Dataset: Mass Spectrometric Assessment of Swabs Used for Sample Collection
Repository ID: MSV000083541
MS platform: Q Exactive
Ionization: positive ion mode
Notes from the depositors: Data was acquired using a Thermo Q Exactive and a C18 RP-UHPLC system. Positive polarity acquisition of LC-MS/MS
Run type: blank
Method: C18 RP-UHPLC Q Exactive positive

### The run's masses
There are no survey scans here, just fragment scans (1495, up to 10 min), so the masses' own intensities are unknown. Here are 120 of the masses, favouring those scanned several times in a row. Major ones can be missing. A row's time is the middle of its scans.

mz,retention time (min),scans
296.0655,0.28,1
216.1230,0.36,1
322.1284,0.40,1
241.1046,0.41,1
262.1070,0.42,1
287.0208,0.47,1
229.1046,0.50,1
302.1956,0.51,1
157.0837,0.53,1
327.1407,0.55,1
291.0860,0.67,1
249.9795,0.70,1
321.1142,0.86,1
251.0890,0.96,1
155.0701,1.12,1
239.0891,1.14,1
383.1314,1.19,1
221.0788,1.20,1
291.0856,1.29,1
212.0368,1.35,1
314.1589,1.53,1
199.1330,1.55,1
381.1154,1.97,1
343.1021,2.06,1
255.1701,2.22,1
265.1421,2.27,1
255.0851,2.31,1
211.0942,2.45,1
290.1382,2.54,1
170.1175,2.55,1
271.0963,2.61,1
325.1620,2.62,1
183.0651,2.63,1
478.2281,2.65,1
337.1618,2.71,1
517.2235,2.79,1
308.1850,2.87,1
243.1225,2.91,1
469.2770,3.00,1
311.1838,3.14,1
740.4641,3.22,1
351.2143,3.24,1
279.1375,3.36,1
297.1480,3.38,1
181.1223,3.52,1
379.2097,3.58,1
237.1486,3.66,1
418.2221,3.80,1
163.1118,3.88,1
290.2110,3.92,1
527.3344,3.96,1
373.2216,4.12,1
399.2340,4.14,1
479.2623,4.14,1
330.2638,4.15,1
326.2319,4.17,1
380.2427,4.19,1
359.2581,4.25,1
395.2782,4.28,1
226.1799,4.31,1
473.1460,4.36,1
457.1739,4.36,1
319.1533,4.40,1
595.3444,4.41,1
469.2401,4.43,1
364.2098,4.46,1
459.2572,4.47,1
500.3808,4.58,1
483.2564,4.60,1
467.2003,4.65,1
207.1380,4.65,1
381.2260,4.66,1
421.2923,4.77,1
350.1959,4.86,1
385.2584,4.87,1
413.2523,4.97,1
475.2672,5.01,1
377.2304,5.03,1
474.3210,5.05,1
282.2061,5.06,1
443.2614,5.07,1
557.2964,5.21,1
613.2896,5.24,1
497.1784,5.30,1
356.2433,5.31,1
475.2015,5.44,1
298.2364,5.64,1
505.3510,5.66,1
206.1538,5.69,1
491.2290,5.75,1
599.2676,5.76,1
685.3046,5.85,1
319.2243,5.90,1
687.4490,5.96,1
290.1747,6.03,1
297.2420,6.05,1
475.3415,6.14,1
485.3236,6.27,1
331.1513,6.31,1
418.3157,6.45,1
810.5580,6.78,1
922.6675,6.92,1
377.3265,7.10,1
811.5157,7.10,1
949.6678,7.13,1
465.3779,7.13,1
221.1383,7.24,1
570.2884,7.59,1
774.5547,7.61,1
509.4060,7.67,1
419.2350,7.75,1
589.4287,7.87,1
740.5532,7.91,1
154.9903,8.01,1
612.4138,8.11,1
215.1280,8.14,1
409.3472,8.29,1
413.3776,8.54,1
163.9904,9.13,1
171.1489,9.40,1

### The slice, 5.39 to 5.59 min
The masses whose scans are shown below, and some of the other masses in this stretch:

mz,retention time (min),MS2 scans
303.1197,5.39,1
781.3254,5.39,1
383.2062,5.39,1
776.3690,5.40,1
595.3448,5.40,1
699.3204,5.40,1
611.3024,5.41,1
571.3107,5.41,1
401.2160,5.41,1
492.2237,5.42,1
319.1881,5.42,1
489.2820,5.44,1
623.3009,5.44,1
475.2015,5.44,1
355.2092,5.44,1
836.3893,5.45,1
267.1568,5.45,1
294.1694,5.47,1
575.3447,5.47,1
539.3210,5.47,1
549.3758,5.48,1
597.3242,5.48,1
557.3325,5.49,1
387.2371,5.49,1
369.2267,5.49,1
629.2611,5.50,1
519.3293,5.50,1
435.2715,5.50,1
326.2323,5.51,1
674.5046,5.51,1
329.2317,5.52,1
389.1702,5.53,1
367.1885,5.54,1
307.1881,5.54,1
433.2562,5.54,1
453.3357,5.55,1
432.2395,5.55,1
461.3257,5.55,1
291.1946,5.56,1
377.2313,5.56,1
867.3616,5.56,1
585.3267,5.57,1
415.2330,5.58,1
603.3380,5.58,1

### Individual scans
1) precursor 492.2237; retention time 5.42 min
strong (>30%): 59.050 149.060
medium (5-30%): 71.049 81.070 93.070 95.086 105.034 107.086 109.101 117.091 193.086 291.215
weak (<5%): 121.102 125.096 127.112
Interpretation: C25H34NO9+; most likely C25H30O9 as [M+NH4]+. No structure assigned.
Peak formulas, by exact mass:
- 59.050 = C3H7O+
- 71.049 = C4H7O+
- 81.070 = C6H9+
- 93.070 = C7H9+
- 95.086 = C7H11+
- 105.034 = C7H5O+
- 107.086 = C8H11+
- 109.101 = C8H13+
- 117.091 = C6H13O2+
- 121.102 = C9H13+
- 127.112 = C8H15O+
- 149.060 = C9H9O2+
- 193.086 = C11H13O3+

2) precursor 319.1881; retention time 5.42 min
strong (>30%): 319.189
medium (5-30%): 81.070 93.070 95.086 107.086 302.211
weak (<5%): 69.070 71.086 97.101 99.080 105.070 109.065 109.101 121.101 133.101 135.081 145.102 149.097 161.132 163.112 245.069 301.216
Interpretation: C17H28NaO4+; most likely C17H28O4 as [M+Na]+. No structure assigned. This scan alone may not settle the call.
Peak formulas, by exact mass:
- 69.070 = C5H9+
- 71.086 = C5H11+
- 81.070 = C6H9+
- 93.070 = C7H9+
- 95.086 = C7H11+
- 97.101 = C7H13+
- 99.080 = C6H11O+
- 105.070 = C8H9+
- 107.086 = C8H11+
- 109.065 = C7H9O+
- 109.101 = C8H13+
- 121.101 = C9H13+ (loss of C8H15NaO4)
- 133.101 = C10H13+ (loss of C7H15NaO4)
- 135.081 = C9H11O+ (loss of C8H17NaO3)
- 145.102 = C11H13+
- 149.097 = C10H13O+ (loss of C7H15NaO3)
- 161.132 = C12H17+ (loss of C5H11NaO4)
- 163.112 = C11H15O+ (loss of C6H13NaO3)
- 319.189 = C17H28NaO4+ (precursor)

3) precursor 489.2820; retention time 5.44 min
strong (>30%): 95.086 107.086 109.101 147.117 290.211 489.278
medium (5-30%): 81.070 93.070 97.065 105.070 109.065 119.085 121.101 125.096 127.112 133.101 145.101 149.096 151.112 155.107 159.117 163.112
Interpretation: Small ions: 163.112 C11H15O+, 159.117 C12H15+, 155.107 C9H15O2+, 149.096 C10H13O+, 147.117 C11H15+, 145.101 C11H13+, 133.101 C10H13+, 127.112 C8H15O+, 121.101 C9H13+, 119.085 C9H11+, 109.101 C8H13+, 109.065 C7H9O+, 107.086 C8H11+, 105.070 C8H9+, 97.065 C6H9O+, 95.086 C7H11+, 93.070 C7H9+, 81.070 C6H9+.

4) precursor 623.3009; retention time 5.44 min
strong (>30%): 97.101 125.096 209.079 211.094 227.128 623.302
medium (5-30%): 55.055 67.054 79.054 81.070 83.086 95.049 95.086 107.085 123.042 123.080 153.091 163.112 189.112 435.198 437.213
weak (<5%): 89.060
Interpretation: Tentative composition C30H48NaO12+.
Peak formulas, by exact mass:
- 55.055 = C4H7+
- 67.054 = C5H7+
- 79.054 = C6H7+
- 81.070 = C6H9+
- 83.086 = C6H11+
- 89.060 = C4H9O2+
- 95.049 = C6H7O+
- 95.086 = C7H11+
- 97.101 = C7H13+
- 107.085 = C8H11+
- 123.042 = C5H8NaO2+
- 153.091 = C9H13O2+
- 163.112 = C11H15O+
- 189.112 = C9H17O4+
- 209.079 = C9H14NaO4+
- 211.094 = C9H16NaO4+
- 227.128 = C12H19O4+
- 435.198 = C21H32NaO8+ (loss of C9H16O4)
- 437.213 = C21H34NaO8+ (loss of C9H14O4)
- 623.302 = C30H48NaO12+ (precursor)

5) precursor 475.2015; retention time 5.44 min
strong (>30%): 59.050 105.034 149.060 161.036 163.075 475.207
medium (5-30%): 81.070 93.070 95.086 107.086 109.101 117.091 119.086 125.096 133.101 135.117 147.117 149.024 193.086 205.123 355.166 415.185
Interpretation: Small ions: 147.117 C11H15+, 135.117 C10H15+, 133.101 C10H13+, 119.086 C9H11+, 117.091 C6H13O2+, 109.101 C8H13+, 107.086 C8H11+, 95.086 C7H11+, 93.070 C7H9+, 81.070 C6H9+, 59.050 C3H7O+.

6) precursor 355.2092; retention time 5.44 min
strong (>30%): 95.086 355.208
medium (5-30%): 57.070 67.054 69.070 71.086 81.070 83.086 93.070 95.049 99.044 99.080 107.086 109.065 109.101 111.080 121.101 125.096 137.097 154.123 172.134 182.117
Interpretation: Small ions: 172.134 C9H18NO2+, 154.123 C9H16NO+, 137.097 C9H13O+, 121.101 C9H13+, 109.101 C8H13+, 109.065 C7H9O+, 107.086 C8H11+, 99.080 C6H11O+, 99.044 C5H7O2+, 95.086 C7H11+, 95.049 C6H7O+, 93.070 C7H9+, 83.086 C6H11+, 81.070 C6H9+, 71.086 C5H11+, 69.070 C5H9+, 67.054 C5H7+, 57.070 C4H9+.

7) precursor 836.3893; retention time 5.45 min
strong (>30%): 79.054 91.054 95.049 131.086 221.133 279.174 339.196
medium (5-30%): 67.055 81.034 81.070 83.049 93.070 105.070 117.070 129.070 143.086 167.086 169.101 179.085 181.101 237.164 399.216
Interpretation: Small ions: 169.101 C13H13+, 167.086 C13H11+, 143.086 C11H11+, 131.086 C10H11+, 129.070 C10H9+, 117.070 C9H9+, 105.070 C8H9+, 95.049 C6H7O+, 93.070 C7H9+, 91.054 C7H7+, 83.049 C5H7O+, 81.070 C6H9+, 81.034 C5H5O+, 79.054 C6H7+, 67.055 C5H7+. Often a marker: 91.054 (benzyl or tropylium); isomers are possible.

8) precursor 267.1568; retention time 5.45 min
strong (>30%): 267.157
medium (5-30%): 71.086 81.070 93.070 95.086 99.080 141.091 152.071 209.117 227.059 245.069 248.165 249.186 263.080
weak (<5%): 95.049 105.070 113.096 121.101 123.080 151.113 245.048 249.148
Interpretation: Tentative composition C13H24NaO4+. Another ion of the same compound would help confirm this.

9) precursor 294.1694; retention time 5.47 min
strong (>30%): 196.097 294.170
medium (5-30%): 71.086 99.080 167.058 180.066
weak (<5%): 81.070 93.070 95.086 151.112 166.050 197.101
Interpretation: Tentative composition C16H24NO4+.
Peak formulas, by exact mass:
- 71.086 = C5H11+
- 81.070 = C6H9+
- 93.070 = C7H9+
- 95.086 = C7H11+ (loss of C9H13NO4)
- 99.080 = C6H11O+ (loss of C10H13NO3)
- 151.112 = C10H15O+ (loss of C6H9NO3)
- 166.050 = C8H8NO3+ (loss of C8H16O)
- 180.066 = C9H10NO3+ (loss of C7H14O)
- 196.097 = C10H14NO3+ (loss of C6H10O)
- 294.170 = C16H24NO4+ (precursor)

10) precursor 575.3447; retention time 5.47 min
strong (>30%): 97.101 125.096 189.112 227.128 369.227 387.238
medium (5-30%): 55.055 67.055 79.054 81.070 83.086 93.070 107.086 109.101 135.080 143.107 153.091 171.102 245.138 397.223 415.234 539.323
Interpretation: Tentative composition C29H51O11+.
Peak formulas, by exact mass:
- 55.055 = C4H7+
- 67.055 = C5H7+
- 79.054 = C6H7+
- 81.070 = C6H9+
- 83.086 = C6H11+
- 93.070 = C7H9+
- 97.101 = C7H13+
- 107.086 = C8H11+
- 109.101 = C8H13+
- 135.080 = C9H11O+
- 143.107 = C8H15O2+
- 153.091 = C9H13O2+
- 171.102 = C9H15O3+
- 189.112 = C9H17O4+
- 227.128 = C12H19O4+
- 245.138 = C12H21O5+
- 369.227 = C20H33O6+
- 387.238 = C20H35O7+ (loss of C9H16O4)
- 397.223 = C21H33O7+ (loss of C8H18O4)
- 415.234 = C21H35O8+ (loss of C8H16O3)
- 539.323 = C29H47O9+ (loss of 2 H2O)

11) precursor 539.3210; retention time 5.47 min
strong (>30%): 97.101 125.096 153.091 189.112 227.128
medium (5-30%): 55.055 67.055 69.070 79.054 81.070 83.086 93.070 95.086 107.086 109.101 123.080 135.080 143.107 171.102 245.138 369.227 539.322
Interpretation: Tentative composition C29H47O9+. Another ion of the same compound would help confirm this.
Peak formulas, by exact mass:
- 55.055 = C4H7+
- 67.055 = C5H7+
- 69.070 = C5H9+
- 79.054 = C6H7+
- 81.070 = C6H9+
- 83.086 = C6H11+
- 93.070 = C7H9+
- 95.086 = C7H11+
- 97.101 = C7H13+
- 107.086 = C8H11+
- 109.101 = C8H13+
- 135.080 = C9H11O+
- 143.107 = C8H15O2+
- 153.091 = C9H13O2+
- 171.102 = C9H15O3+
- 189.112 = C9H17O4+
- 227.128 = C12H19O4+
- 245.138 = C12H21O5+
- 369.227 = C20H33O6+ (loss of C9H14O3)
- 539.322 = C29H47O9+ (precursor)

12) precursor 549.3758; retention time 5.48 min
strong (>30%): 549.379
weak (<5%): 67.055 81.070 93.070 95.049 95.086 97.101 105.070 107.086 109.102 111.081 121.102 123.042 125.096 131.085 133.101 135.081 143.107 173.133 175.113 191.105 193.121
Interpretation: Small ions: 173.133 C13H17+, 143.107 C8H15O2+, 135.081 C9H11O+, 133.101 C10H13+, 131.085 C10H11+, 121.102 C9H13+, 111.081 C7H11O+, 109.102 C8H13+, 107.086 C8H11+, 105.070 C8H9+, 97.101 C7H13+, 95.086 C7H11+, 95.049 C6H7O+, 93.070 C7H9+, 81.070 C6H9+, 67.055 C5H7+. Candidate ion formulas, none certain: C30H54NaO7+, score 0.12.

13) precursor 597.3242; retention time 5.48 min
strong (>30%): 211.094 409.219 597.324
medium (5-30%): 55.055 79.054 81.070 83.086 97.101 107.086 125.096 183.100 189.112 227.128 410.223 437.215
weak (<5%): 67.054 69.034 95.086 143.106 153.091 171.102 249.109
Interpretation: Tentative composition C29H50NaO11+.
Peak formulas, by exact mass:
- 55.055 = C4H7+
- 67.054 = C5H7+
- 69.034 = C4H5O+
- 79.054 = C6H7+
- 81.070 = C6H9+
- 83.086 = C6H11+
- 95.086 = C7H11+
- 97.101 = C7H13+
- 107.086 = C8H11+
- 143.106 = C8H15O2+
- 153.091 = C9H13O2+
- 171.102 = C9H15O3+
- 183.100 = C8H16NaO3+
- 189.112 = C9H17O4+
- 211.094 = C9H16NaO4+
- 227.128 = C12H19O4+
- 249.109 = C12H18NaO4+
- 409.219 = C20H34NaO7+ (loss of C9H16O4)
- 437.215 = C21H34NaO8+ (loss of C8H16O3)
- 597.324 = C29H50NaO11+ (precursor)

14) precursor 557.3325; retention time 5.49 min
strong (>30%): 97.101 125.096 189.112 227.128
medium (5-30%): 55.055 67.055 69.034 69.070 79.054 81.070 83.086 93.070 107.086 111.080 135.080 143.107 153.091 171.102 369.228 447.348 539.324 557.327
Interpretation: Tentative composition C29H49O10+. This scan alone may not settle the call.
Peak formulas, by exact mass:
- 55.055 = C4H7+
- 67.055 = C5H7+
- 69.034 = C4H5O+
- 69.070 = C5H9+
- 79.054 = C6H7+
- 81.070 = C6H9+
- 83.086 = C6H11+
- 93.070 = C7H9+
- 97.101 = C7H13+
- 107.086 = C8H11+
- 111.080 = C7H11O+
- 135.080 = C9H11O+
- 143.107 = C8H15O2+
- 153.091 = C9H13O2+
- 171.102 = C9H15O3+
- 189.112 = C9H17O4+
- 227.128 = C12H19O4+
- 369.228 = C20H33O6+ (loss of C9H16O4)
- 539.324 = C29H47O9+ (loss of H2O)
- 557.327 = C29H49O10+ (precursor)

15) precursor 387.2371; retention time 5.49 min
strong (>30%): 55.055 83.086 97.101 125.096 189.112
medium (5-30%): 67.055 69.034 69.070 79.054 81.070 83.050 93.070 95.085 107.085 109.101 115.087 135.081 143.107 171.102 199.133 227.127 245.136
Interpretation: Ion formula C20H35O7+; adduct and structure open.
Peak formulas, by exact mass:
- 55.055 = C4H7+
- 67.055 = C5H7+
- 69.034 = C4H5O+
- 69.070 = C5H9+
- 79.054 = C6H7+
- 81.070 = C6H9+
- 83.050 = C5H7O+
- 83.086 = C6H11+
- 93.070 = C7H9+
- 95.085 = C7H11+
- 97.101 = C7H13+
- 107.085 = C8H11+
- 109.101 = C8H13+
- 135.081 = C9H11O+
- 143.107 = C8H15O2+
- 171.102 = C9H15O3+
- 189.112 = C9H17O4+ (loss of C11H18O3)
- 199.133 = C11H19O3+ (loss of C9H16O4)
- 227.127 = C12H19O4+ (loss of C8H16O3)

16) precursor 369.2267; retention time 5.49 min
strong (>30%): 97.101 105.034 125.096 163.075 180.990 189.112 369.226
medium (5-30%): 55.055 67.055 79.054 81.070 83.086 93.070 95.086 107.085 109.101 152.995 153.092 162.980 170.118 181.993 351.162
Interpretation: Ion formula C20H33O6+; adduct and structure open. This scan alone may not settle the call.
Peak formulas, by exact mass:
- 55.055 = C4H7+
- 67.055 = C5H7+
- 79.054 = C6H7+
- 81.070 = C6H9+
- 83.086 = C6H11+
- 93.070 = C7H9+
- 95.086 = C7H11+
- 97.101 = C7H13+
- 105.034 = C7H5O+
- 107.085 = C8H11+
- 109.101 = C8H13+
- 153.092 = C9H13O2+
- 163.075 = C10H11O2+
- 189.112 = C9H17O4+ (loss of C11H16O2)
- 369.226 = C20H33O6+ (precursor)

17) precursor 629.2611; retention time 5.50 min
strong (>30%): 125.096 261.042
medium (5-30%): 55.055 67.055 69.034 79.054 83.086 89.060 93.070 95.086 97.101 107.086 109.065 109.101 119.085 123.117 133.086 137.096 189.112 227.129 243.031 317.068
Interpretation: Small ions: 133.086 C6H13O3+, 123.117 C9H15+, 119.085 C9H11+, 109.101 C8H13+, 109.065 C7H9O+, 107.086 C8H11+, 97.101 C7H13+, 95.086 C7H11+, 93.070 C7H9+, 89.060 C4H9O2+, 83.086 C6H11+, 79.054 C6H7+, 69.034 C4H5O+, 67.055 C5H7+, 55.055 C4H7+. Often a marker: 133.086 (polyethylene glycol unit), 89.060 (polyethylene glycol unit); isomers are possible.

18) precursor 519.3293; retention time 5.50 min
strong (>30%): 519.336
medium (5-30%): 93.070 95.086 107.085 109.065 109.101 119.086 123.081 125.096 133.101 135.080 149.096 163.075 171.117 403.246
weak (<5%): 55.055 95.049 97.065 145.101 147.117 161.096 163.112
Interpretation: Small ions: 171.117 C13H15+, 163.112 C11H15O+, 149.096 C10H13O+, 147.117 C11H15+, 145.101 C11H13+, 133.101 C10H13+, 119.086 C9H11+, 109.101 C8H13+, 109.065 C7H9O+, 107.085 C8H11+, 97.065 C6H9O+, 95.086 C7H11+, 95.049 C6H7O+, 93.070 C7H9+, 55.055 C4H7+. Candidate ion formulas, none certain: C28H48NaO7+, score 0.29.

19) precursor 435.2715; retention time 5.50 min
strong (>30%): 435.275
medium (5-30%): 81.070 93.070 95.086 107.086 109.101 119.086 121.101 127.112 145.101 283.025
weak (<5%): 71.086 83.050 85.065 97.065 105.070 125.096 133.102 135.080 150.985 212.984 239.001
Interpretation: Small ions: 145.101 C11H13+, 135.080 C9H11O+, 133.102 C10H13+, 127.112 C8H15O+, 121.101 C9H13+, 119.086 C9H11+, 109.101 C8H13+, 107.086 C8H11+, 105.070 C8H9+, 97.065 C6H9O+, 95.086 C7H11+, 93.070 C7H9+, 85.065 C5H9O+, 83.050 C5H7O+, 81.070 C6H9+, 71.086 C5H11+.

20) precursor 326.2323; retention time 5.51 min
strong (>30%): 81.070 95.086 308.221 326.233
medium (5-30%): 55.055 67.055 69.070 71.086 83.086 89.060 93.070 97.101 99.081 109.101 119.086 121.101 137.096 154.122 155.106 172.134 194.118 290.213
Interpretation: C18H32NO4+; most likely C18H31NO4 as [M+H]+. No structure assigned.
Peak formulas, by exact mass:
- 55.055 = C4H7+
- 67.055 = C5H7+
- 69.070 = C5H9+
- 71.086 = C5H11+
- 81.070 = C6H9+
- 83.086 = C6H11+
- 93.070 = C7H9+
- 95.086 = C7H11+
- 97.101 = C7H13+
- 99.081 = C6H11O+
- 109.101 = C8H13+
- 119.086 = C9H11+
- 121.101 = C9H13+
- 137.096 = C9H13O+ (loss of C9H19NO3)
- 154.122 = C9H16NO+ (loss of C9H16O3)
- 155.106 = C9H15O2+ (loss of C9H17NO2)
- 172.134 = C9H18NO2+ (loss of C9H14O2)
- 194.118 = C11H16NO2+ (loss of C7H16O2)
- 290.213 = C18H28NO2+ (loss of 2 H2O)
- 308.221 = C18H30NO3+ (loss of H2O)
- 326.233 = C18H32NO4+ (precursor)

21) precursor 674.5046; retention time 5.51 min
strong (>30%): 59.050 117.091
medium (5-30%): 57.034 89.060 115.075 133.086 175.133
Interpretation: Best structure, with high confidence: PPG (11), CC(O)COC(C)COC(C)COC(C)COC(C)COC(C)COC(C)COC(C)COC(C)COC(C)COC(C)CO (C33H68O12, [M+NH4]+). Likely class: Organooxygen compounds.
Structure candidates for C33H68O12 [M+NH4]+, most likely first:
- PPG (11), CC(O)COC(C)COC(C)COC(C)COC(C)COC(C)COC(C)COC(C)COC(C)COC(C)COC(C)CO 0.93
- something else 0.07
Peak formulas, by exact mass:
- 57.034 = C3H5O+
- 59.050 = C3H7O+
- 89.060 = C4H9O2+ (*COC(C)CO)
- 115.075 = C6H11O2+
- 117.091 = C6H13O2+
- 133.086 = C6H13O3+
- 175.133 = C9H19O3+

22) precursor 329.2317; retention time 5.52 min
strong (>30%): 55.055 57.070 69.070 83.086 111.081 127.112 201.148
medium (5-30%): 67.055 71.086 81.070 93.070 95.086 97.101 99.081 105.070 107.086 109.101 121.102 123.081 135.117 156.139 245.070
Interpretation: Tentative composition C18H33O5+.
Peak formulas, by exact mass:
- 55.055 = C4H7+
- 57.070 = C4H9+
- 67.055 = C5H7+
- 69.070 = C5H9+
- 71.086 = C5H11+
- 81.070 = C6H9+
- 83.086 = C6H11+
- 93.070 = C7H9+
- 95.086 = C7H11+
- 97.101 = C7H13+
- 99.081 = C6H11O+
- 105.070 = C8H9+
- 107.086 = C8H11+
- 109.101 = C8H13+
- 111.081 = C7H11O+
- 121.102 = C9H13+
- 127.112 = C8H15O+
- 135.117 = C10H15+ (loss of C8H18O5)
- 201.148 = C11H21O3+ (loss of C7H12O2)

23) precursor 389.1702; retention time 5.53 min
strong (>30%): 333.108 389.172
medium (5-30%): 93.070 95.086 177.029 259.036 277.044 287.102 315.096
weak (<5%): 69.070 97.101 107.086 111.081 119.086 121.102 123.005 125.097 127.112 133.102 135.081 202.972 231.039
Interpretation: C16H31NaO7P+; most likely C16H31O7P as [M+Na]+. No structure assigned.
Structure candidates for C16H31O7P [M+Na]+, most likely first:
- CCCCOC(=O)CC(C(=O)OCCCC)P(=O)(OCC)OCC (in silico) 0.11
- something else 0.89
Peak formulas, by exact mass:
- 69.070 = C5H9+
- 93.070 = C7H9+
- 95.086 = C7H11+
- 97.101 = C7H13+
- 107.086 = C8H11+
- 111.081 = C7H11O+
- 119.086 = C9H11+
- 121.102 = C9H13+
- 123.005 = C4H4NaO3+
- 127.112 = C8H15O+
- 133.102 = C10H13+
- 135.081 = C9H11O+
- 177.029 = C4H11NaO4P+
- 202.972 = C4H5NaO6P+ (loss of C12H26O)
- 231.039 = C7H13NaO5P+ (loss of C9H18O2)
- 277.044 = C8H15NaO7P+ (loss of C8H16)
- 287.102 = C11H21NaO5P+ (loss of C5H10O2)
- 315.096 = C12H21NaO6P+ (loss of C4H10O)
- 333.108 = C12H23NaO7P+ (loss of C4H8)
- 389.172 = C16H31NaO7P+ (precursor)

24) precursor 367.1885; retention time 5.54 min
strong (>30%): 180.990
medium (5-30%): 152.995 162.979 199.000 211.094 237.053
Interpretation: Appears at about the same time as scan 23, and the two masses fit one molecule, C16H31O7P, as [M+Na]+ there and [M+H]+ here. So this ion is probably C16H32O7P+.
Structure candidates for C16H31O7P [M+H]+, most likely first:
- CCCCOC(=O)CC(C(=O)O)P(=O)(OCCCC)OCCCC (in silico) 0.07
- CCCCOC(=O)CC(C(=O)OCCCC)P(=O)(OCC)OCC (in silico) 0.05
- something else 0.88
Peak formulas, by exact mass:
- 152.995 = C3H6O5P+
- 162.979 = C4H4O5P+
- 180.990 = C4H6O6P+ (loss of C12H26O)
- 199.000 = C4H8O7P+ (loss of C12H24)
- 237.053 = C8H14O6P+ (loss of C8H18O)

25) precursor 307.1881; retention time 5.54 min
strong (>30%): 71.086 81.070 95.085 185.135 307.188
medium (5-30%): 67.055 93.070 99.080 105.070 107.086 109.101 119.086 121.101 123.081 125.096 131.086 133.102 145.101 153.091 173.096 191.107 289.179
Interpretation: Small ions: 121.101 C9H13+, 109.101 C8H13+, 107.086 C8H11+, 105.070 C8H9+, 99.080 C6H11O+, 95.085 C7H11+, 93.070 C7H9+, 81.070 C6H9+, 71.086 C5H11+, 67.055 C5H7+.

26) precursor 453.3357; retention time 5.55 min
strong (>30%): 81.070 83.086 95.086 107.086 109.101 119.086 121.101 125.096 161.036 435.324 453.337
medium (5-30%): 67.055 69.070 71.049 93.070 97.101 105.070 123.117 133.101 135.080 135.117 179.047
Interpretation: Ion formula C30H45O3+; adduct and structure open.
Peak formulas, by exact mass:
- 67.055 = C5H7+
- 69.070 = C5H9+
- 71.049 = C4H7O+
- 81.070 = C6H9+
- 83.086 = C6H11+
- 93.070 = C7H9+
- 95.086 = C7H11+
- 97.101 = C7H13+
- 105.070 = C8H9+
- 107.086 = C8H11+
- 109.101 = C8H13+
- 119.086 = C9H11+
- 121.101 = C9H13+
- 123.117 = C9H15+
- 133.101 = C10H13+
- 135.080 = C9H11O+
- 135.117 = C10H15+
- 453.337 = C30H45O3+ (precursor)

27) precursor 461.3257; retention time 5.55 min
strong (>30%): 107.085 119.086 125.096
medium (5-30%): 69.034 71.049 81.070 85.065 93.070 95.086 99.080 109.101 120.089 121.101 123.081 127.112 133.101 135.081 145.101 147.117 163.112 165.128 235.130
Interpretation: Ion formula C28H45O5+; adduct and structure open.
Peak formulas, by exact mass:
- 69.034 = C4H5O+
- 71.049 = C4H7O+
- 81.070 = C6H9+
- 85.065 = C5H9O+
- 93.070 = C7H9+
- 95.086 = C7H11+
- 99.080 = C6H11O+
- 107.085 = C8H11+
- 109.101 = C8H13+
- 119.086 = C9H11+
- 121.101 = C9H13+
- 127.112 = C8H15O+
- 133.101 = C10H13+
- 135.081 = C9H11O+
- 145.101 = C11H13+
- 147.117 = C11H15+
- 163.112 = C11H15O+
- 165.128 = C11H17O+

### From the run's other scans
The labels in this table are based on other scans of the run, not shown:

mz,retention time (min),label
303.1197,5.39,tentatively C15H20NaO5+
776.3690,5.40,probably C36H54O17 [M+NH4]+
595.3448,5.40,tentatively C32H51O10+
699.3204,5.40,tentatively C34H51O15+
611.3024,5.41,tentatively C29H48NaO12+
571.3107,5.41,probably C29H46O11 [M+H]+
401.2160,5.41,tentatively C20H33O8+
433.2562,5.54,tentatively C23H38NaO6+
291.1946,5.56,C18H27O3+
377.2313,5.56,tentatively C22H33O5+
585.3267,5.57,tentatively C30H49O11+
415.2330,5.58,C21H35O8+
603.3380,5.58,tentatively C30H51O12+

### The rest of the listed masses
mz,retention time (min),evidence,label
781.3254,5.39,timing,probably [M+Na]+ of the molecule that gives 776.3690 (C36H54O17)
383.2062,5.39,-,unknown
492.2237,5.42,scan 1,probably C25H30O9 [M+NH4]+
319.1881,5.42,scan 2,probably C17H28O4 [M+Na]+
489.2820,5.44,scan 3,unknown
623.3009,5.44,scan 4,tentatively C30H48NaO12+
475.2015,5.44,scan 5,unknown
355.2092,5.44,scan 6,unknown
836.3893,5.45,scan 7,unknown
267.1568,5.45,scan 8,tentatively C13H24NaO4+
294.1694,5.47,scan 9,tentatively C16H24NO4+
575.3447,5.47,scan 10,tentatively C29H51O11+
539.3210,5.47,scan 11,tentatively C29H47O9+
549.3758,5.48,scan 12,unknown
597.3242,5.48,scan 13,tentatively C29H50NaO11+
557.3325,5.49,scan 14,tentatively C29H49O10+
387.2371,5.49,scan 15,C20H35O7+
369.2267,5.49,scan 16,probably C20H33O6+
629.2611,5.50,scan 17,unknown
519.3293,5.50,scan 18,unknown
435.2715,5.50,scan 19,unknown
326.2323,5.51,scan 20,probably C18H31NO4 [M+H]+
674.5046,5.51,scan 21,"PPG (11), C33H68O12 [M+NH4]+, usually a lab contaminant"
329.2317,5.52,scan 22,tentatively C18H33O5+
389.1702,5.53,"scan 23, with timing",probably [M+Na]+ of the molecule that gives 367.1885 (C16H31O7P)
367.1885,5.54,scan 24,probably C16H31O7P [M+H]+
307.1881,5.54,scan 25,unknown
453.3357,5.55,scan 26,C30H45O3+
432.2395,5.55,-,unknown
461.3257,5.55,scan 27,C28H45O5+
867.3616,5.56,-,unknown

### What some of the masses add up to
- At 5.40 min, 2 masses probably come from one molecule, C36H54O17: 776.3690 [M+NH4]+ and 781.3254 [M+Na]+.
- At 5.54 min, 2 masses probably come from one molecule, C16H31O7P: 367.1885 [M+H]+ and 389.1702 [M+Na]+.